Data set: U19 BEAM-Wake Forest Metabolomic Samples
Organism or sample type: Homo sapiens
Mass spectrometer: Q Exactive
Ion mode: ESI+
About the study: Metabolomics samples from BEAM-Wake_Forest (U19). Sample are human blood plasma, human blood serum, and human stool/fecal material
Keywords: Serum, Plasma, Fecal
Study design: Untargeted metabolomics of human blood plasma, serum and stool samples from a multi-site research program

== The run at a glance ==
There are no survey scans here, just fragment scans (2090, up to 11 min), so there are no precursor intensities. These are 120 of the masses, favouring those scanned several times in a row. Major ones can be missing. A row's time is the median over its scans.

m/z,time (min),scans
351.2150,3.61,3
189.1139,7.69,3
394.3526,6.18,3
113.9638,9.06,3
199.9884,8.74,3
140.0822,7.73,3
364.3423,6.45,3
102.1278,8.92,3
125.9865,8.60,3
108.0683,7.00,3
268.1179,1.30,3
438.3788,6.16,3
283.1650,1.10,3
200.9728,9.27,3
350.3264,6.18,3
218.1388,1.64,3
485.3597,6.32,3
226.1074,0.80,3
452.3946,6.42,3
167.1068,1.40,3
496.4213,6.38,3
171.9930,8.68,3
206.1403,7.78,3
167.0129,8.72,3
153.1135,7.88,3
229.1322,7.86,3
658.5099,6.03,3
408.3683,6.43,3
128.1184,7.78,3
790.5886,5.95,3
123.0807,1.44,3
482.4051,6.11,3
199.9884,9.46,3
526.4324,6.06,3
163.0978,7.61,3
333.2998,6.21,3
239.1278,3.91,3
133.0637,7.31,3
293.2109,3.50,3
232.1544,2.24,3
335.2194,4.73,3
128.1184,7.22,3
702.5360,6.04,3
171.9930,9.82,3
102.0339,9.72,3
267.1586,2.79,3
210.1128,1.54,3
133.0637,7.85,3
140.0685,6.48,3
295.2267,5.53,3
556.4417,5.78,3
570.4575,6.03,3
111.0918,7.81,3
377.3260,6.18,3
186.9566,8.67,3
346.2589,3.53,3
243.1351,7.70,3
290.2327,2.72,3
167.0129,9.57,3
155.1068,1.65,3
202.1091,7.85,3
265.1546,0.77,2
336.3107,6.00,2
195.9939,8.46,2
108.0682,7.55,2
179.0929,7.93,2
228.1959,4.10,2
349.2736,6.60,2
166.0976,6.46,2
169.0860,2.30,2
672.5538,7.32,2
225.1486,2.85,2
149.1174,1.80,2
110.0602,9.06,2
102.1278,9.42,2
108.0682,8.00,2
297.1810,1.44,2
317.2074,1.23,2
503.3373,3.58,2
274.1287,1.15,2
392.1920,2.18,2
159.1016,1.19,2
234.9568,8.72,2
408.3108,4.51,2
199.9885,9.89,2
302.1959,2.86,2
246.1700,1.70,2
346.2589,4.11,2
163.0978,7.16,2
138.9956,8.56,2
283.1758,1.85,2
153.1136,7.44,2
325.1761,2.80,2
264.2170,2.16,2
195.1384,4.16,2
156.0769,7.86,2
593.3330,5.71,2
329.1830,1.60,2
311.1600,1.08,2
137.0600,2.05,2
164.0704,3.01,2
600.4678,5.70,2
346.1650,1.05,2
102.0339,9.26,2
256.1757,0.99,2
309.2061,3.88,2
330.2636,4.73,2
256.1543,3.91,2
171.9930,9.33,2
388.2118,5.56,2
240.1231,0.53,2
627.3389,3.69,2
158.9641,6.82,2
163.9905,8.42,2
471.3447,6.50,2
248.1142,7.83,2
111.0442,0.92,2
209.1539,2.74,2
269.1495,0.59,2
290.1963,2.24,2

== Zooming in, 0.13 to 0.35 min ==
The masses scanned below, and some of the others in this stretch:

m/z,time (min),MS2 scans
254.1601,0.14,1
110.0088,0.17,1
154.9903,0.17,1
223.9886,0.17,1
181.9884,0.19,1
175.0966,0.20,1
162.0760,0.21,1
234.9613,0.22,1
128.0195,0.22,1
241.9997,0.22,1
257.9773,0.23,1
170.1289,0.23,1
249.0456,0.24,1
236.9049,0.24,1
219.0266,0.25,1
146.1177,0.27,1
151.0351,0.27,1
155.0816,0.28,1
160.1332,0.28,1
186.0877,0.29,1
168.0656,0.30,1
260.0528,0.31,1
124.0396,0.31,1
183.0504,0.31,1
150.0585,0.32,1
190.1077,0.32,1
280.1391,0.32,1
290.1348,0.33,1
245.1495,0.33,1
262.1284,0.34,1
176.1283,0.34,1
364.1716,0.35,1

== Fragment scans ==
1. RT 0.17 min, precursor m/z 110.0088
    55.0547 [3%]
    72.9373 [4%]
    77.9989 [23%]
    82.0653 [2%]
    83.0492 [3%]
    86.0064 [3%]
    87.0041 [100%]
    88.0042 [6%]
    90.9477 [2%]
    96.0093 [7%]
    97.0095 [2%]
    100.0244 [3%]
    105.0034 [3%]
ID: Likely magnesium adduct ion: MgC3H4NO2+.

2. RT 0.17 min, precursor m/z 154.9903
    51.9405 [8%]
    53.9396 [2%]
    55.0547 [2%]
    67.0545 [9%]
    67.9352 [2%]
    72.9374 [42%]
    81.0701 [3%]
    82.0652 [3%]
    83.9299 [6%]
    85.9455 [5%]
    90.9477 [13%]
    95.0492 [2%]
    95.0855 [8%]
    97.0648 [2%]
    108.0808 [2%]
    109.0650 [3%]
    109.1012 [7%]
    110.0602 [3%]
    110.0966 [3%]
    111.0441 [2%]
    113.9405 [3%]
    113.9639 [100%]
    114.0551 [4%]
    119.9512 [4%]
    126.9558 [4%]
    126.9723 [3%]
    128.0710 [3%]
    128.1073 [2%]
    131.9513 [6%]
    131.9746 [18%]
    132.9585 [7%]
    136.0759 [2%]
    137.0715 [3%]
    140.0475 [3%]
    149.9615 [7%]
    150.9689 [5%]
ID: Likely inorganic or metal-containing ion.

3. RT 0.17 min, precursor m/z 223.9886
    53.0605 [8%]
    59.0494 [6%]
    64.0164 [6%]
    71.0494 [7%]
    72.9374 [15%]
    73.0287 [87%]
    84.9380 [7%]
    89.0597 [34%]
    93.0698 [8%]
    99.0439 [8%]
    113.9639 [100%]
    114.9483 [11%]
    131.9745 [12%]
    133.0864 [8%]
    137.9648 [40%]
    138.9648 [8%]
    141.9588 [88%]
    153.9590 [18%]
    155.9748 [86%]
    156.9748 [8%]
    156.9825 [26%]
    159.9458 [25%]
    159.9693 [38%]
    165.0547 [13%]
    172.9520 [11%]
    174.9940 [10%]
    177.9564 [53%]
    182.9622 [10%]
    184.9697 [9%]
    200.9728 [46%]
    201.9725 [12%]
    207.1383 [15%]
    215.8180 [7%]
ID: Likely inorganic or metal-containing ion.

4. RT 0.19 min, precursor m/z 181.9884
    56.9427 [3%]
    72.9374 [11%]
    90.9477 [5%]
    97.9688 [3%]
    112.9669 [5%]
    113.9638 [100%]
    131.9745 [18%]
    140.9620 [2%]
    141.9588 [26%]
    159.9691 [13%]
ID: Likely inorganic or metal-containing ion.

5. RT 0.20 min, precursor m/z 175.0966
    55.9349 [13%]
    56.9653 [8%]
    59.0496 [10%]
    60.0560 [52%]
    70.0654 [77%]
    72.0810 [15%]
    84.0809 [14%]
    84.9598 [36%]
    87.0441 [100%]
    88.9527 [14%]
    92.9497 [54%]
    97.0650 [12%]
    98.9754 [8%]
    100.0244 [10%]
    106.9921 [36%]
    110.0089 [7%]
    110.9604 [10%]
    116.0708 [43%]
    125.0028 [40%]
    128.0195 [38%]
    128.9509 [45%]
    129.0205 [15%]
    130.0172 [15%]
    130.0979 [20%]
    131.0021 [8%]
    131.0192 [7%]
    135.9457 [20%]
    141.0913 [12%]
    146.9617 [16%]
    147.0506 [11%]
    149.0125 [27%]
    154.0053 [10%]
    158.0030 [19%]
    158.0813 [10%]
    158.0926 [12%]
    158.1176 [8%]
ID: Fragments with one fitting formula: 158.0926 C6H12N3O2+, 141.0913 C8H13O2+, 130.0979 C5H12N3O+, 116.0708 C5H10NO2+, 97.0650 C6H9O+, 87.0441 C4H7O2+, 84.0809 C5H10N+, 72.0810 C4H10N+, 70.0654 C4H8N+, 59.0496 C3H7O+.

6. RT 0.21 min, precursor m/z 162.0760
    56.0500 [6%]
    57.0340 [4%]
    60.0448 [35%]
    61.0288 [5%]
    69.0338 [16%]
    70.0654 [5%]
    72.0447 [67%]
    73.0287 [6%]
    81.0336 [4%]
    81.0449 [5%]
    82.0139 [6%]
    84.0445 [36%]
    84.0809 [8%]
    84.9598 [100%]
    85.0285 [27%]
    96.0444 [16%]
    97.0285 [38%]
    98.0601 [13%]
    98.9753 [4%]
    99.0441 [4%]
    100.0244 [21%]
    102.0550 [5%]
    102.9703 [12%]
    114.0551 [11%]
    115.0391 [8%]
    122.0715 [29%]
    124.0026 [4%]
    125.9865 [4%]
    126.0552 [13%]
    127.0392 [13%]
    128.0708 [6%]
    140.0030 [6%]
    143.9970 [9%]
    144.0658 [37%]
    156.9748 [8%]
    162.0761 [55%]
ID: Ion formula C6H12NO4+; adduct and structure open.
Peak formulas, by exact mass: m/z 162.0761 C6H12NO4+ precursor; m/z 144.0658 C6H10NO3+ loss of H2O; m/z 127.0392 C6H7O3+ loss of H2O + NH3; m/z 126.0552 C6H8NO2+ loss of 2 H2O; m/z 115.0391 C5H7O3+ loss of CH5NO; m/z 114.0551 C5H8NO2+ loss of CH4O2; m/z 102.0550 C4H8NO2+ loss of C2H4O2; m/z 98.0601 C5H8NO+ loss of CH2O2 + H2O; m/z 97.0285 C5H5O2+; m/z 96.0444 C5H6NO+; m/z 85.0285 C4H5O2+ loss of C2H7NO2; m/z 84.0809 C5H10N+ loss of CH2O4; m/z 84.0445 C4H6NO+ loss of C2H6O3; m/z 81.0336 C5H5O+; m/z 73.0287 C3H5O2+ loss of C3H7NO2; m/z 72.0447 C3H6NO+ loss of C3H6O3; m/z 70.0654 C4H8N+ loss of C2H4O4; m/z 69.0338 C4H5O+ loss of C2H7NO3; m/z 61.0288 C2H5O2+; m/z 60.0448 C2H6NO+; m/z 57.0340 C3H5O+; m/z 56.0500 C3H6N+

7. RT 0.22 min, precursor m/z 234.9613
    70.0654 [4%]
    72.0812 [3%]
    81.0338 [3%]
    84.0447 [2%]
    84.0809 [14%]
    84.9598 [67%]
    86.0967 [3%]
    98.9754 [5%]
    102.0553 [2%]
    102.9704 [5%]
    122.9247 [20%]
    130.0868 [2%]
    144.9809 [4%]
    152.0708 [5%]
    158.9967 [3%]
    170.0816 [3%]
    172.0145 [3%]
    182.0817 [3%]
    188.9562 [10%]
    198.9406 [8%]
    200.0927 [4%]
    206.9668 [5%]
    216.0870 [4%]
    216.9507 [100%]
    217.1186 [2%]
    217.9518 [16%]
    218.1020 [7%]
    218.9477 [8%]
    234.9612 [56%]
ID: Neutral losses: H2O to 216.9507.

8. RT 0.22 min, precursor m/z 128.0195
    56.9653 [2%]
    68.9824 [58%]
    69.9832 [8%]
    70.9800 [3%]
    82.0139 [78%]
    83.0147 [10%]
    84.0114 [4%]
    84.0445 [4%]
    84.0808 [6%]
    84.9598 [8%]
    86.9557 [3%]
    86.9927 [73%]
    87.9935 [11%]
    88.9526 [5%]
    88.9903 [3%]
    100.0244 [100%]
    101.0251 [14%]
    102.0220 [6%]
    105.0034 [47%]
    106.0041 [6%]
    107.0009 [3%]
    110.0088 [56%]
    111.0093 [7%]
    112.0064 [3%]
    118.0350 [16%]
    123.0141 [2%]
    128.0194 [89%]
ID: Likely magnesium adduct ion: MgC3H6NO3+.

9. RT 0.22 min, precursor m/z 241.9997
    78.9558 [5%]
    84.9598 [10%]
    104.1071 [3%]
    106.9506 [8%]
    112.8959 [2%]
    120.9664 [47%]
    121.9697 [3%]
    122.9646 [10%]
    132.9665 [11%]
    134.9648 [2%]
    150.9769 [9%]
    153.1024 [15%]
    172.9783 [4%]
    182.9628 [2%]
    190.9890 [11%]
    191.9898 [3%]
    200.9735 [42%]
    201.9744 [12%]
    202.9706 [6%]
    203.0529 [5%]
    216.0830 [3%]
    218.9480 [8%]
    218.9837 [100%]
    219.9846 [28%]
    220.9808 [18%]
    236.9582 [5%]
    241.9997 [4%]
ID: Likely inorganic or metal-containing ion.

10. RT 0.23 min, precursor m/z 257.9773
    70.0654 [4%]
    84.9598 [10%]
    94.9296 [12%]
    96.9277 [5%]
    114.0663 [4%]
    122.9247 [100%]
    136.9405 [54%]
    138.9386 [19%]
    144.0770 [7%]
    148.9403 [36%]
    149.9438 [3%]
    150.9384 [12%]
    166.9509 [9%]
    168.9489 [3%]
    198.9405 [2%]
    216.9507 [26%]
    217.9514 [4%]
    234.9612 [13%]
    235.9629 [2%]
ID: Likely inorganic or metal-containing ion.

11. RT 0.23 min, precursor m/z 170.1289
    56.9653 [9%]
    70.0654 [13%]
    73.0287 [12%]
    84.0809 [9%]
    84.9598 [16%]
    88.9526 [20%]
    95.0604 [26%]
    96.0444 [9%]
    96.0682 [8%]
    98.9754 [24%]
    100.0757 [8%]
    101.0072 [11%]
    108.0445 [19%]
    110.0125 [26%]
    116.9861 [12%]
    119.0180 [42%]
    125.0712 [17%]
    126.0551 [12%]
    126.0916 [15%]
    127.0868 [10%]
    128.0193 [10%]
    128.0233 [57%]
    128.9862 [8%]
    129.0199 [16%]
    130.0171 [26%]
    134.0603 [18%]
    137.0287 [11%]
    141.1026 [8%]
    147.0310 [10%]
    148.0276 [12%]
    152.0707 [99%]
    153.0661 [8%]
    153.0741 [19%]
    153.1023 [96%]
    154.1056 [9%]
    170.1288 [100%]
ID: Best ion formula, uncertain: C8H16N3O+. Some main peaks are unassigned, so the spectrum may be mixed.

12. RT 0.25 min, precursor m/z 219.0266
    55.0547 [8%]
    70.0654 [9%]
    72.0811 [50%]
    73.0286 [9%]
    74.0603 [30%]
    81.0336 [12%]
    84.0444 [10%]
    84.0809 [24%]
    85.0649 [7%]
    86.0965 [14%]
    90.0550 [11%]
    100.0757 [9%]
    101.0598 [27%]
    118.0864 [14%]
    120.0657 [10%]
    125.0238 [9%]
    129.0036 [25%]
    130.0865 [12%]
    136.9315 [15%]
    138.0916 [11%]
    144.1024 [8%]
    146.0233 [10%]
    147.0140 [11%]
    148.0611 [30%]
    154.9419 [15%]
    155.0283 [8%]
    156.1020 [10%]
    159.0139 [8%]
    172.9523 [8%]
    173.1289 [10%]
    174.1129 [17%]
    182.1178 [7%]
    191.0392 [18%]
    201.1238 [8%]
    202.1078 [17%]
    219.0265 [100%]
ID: Fragments with one fitting formula: 125.0238 C6H5O3+, 90.0550 C3H8NO2+, 84.0444 C4H6NO+, 81.0336 C5H5O+, 74.0603 C3H8NO+, 73.0286 C3H5O2+, 70.0654 C4H8N+.

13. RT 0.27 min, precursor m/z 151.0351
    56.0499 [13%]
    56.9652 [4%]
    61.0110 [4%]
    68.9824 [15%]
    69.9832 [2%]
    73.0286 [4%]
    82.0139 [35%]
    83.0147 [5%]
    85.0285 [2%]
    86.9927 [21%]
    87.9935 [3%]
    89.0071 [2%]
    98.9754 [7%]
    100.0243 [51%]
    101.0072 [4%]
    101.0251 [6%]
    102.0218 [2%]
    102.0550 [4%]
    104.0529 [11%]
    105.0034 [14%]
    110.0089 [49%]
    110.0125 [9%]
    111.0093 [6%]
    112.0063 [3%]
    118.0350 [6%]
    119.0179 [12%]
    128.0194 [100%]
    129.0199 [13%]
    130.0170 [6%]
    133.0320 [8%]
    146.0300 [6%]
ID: Likely magnesium adduct ion: MgC5H7N2O2+. This scan alone may not settle the call.

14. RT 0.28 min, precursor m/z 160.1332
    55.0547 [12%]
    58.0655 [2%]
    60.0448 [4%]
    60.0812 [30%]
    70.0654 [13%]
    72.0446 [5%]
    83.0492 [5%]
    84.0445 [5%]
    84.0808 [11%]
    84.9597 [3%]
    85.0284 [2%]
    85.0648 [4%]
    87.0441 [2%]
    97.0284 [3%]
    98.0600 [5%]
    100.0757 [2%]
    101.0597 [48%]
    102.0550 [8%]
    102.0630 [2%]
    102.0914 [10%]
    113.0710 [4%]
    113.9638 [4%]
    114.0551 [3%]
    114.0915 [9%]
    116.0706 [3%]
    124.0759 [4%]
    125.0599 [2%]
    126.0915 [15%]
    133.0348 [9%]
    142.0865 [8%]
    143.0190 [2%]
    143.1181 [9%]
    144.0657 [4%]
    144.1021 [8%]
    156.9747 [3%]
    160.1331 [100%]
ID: Ion formula C8H18NO2+; adduct and structure open. This scan alone may not settle the call.
Peak formulas, by exact mass: m/z 160.1331 C8H18NO2+ precursor; m/z 144.1021 C7H14NO2+ loss of CH4; m/z 126.0915 C7H12NO+; m/z 116.0706 C5H10NO2+ loss of C3H8; m/z 114.0915 C6H12NO+ loss of C2H6O; m/z 102.0914 C5H12NO+ loss of C3H6O; m/z 102.0550 C4H8NO2+ loss of C4H10; m/z 101.0597 C5H9O2+ loss of C3H9N; m/z 100.0757 C5H10NO+ loss of C3H8O; m/z 98.0600 C5H8NO+; m/z 87.0441 C4H7O2+ loss of C4H11N; m/z 85.0648 C5H9O+ loss of C3H9NO; m/z 85.0284 C4H5O2+; m/z 84.0808 C5H10N+ loss of C3H8O2; m/z 84.0445 C4H6NO+; m/z 83.0492 C5H7O+; m/z 72.0446 C3H6NO+ loss of C5H12O; m/z 70.0654 C4H8N+ loss of C4H10O2; m/z 60.0812 C3H10N+; m/z 60.0448 C2H6NO+; m/z 58.0655 C3H8N+; m/z 55.0547 C4H7+

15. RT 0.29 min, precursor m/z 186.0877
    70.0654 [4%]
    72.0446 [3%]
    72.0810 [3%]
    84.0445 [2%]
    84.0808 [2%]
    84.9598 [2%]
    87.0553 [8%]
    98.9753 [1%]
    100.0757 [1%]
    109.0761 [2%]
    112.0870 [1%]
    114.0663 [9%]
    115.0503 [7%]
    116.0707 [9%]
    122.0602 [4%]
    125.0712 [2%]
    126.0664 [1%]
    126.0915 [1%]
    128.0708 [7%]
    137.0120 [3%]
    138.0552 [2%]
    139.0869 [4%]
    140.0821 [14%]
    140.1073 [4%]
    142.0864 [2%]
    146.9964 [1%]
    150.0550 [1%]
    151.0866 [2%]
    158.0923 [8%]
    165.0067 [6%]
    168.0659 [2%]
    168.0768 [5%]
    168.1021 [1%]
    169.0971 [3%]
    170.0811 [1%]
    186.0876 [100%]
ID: Best ion formula, uncertain: C7H12N3O3+.
Peak formulas, by exact mass: m/z 186.0876 C7H12N3O3+ precursor; m/z 168.0768 C7H10N3O2+ loss of H2O; m/z 158.0923 C6H12N3O2+ loss of CO; m/z 140.0821 C6H10N3O+ loss of CH2O2; m/z 128.0708 C6H10NO2+ loss of CH2N2O; m/z 126.0664 C5H8N3O+ loss of C2H4O2; m/z 125.0712 C6H9N2O+ loss of CH3NO2; m/z 116.0707 C5H10NO2+ loss of C2H2N2O; m/z 115.0503 C4H7N2O2+ loss of C3H5NO; m/z 114.0663 C4H8N3O+ loss of C3H4O2; m/z 112.0870 C5H10N3+ loss of C2H2O3; m/z 109.0761 C6H9N2+ loss of CH3NO3; m/z 100.0757 C5H10NO+ loss of C2H2N2O2; m/z 87.0553 C3H7N2O+ loss of C4H5NO2; m/z 84.0808 C5H10N+; m/z 84.0445 C4H6NO+; m/z 72.0810 C4H10N+; m/z 72.0446 C3H6NO+; m/z 70.0654 C4H8N+

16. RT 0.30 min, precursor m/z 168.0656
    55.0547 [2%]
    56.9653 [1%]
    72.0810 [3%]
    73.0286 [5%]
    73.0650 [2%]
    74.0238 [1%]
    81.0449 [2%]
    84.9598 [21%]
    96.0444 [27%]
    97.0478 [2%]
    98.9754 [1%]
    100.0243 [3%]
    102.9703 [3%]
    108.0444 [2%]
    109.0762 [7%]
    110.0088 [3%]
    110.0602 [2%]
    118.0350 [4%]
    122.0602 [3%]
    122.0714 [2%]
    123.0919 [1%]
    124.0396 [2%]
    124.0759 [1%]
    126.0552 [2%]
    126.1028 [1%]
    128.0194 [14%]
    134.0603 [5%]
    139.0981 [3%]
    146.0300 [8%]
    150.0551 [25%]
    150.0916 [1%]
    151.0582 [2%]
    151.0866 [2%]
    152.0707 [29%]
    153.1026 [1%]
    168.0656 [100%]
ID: Ion formula C8H10NO3+; adduct and structure open.

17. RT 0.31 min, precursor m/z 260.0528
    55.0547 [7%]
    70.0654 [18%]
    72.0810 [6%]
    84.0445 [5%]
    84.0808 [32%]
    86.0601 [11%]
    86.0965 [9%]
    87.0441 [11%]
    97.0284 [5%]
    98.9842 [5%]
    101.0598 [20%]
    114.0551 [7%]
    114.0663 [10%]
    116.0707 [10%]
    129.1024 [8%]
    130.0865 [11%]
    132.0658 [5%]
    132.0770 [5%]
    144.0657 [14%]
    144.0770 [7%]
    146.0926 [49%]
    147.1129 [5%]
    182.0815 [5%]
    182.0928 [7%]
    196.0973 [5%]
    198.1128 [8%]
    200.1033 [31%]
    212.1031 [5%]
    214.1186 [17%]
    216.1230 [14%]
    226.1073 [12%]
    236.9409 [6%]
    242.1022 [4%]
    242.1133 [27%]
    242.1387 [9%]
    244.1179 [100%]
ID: Fragments with one fitting formula: 144.0770 C5H10N3O2+, 132.0658 C5H10NO3+, 116.0707 C5H10NO2+, 114.0663 C4H8N3O+, 114.0551 C5H8NO2+, 101.0598 C5H9O2+, 97.0284 C5H5O2+, 87.0441 C4H7O2+, 86.0601 C4H8NO+, 72.0810 C4H10N+, 70.0654 C4H8N+, 55.0547 C4H7+.

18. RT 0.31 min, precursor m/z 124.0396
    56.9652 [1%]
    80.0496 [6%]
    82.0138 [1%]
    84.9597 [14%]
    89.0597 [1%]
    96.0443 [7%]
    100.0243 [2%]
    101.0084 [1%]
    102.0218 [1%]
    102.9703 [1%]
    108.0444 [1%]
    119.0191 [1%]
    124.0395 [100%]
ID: Ion formula C6H6NO2+; adduct and structure open.

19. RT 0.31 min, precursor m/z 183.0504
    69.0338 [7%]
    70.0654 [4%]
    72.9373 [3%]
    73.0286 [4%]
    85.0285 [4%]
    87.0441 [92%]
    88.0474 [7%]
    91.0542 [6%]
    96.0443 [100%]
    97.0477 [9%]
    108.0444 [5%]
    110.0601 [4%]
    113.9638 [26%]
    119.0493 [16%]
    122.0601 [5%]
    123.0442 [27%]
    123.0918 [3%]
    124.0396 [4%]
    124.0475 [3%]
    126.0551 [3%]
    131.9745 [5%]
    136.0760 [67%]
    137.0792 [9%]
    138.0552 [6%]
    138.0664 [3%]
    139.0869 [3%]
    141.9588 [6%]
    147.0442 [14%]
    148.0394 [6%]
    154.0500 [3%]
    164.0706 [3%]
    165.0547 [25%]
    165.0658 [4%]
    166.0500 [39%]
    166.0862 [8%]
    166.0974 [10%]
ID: No confident match or formula.

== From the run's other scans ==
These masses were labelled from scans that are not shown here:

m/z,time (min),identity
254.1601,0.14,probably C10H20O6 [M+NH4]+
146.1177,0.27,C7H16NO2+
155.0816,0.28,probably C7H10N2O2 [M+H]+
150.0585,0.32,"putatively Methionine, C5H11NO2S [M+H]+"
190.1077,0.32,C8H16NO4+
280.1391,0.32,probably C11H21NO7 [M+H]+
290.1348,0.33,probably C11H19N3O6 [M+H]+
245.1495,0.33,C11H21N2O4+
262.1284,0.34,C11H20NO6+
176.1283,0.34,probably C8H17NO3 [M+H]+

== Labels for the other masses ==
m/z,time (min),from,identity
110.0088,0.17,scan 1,probably a magnesium adduct ion
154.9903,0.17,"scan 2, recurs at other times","probably an inorganic or metal-containing ion (perhaps background, or a peak's tail)"
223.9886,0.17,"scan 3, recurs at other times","probably an inorganic or metal-containing ion (perhaps background, or a peak's tail)"
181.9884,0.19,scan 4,probably an inorganic or metal-containing ion
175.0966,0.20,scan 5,unknown
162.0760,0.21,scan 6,C6H12NO4+
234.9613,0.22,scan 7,unknown
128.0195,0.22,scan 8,probably a magnesium adduct ion
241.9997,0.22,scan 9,probably an inorganic or metal-containing ion
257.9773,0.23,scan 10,probably an inorganic or metal-containing ion
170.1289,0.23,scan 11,tentatively C8H16N3O+ (the spectrum may be mixed)
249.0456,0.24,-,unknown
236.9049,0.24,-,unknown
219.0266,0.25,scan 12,unknown
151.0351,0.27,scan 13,probably a magnesium adduct ion
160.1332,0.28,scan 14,probably C8H18NO2+
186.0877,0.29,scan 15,tentatively C7H12N3O3+
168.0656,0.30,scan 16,probably C8H10NO3+
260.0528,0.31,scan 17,unknown
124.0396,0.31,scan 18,probably C6H6NO2+
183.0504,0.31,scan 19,unknown
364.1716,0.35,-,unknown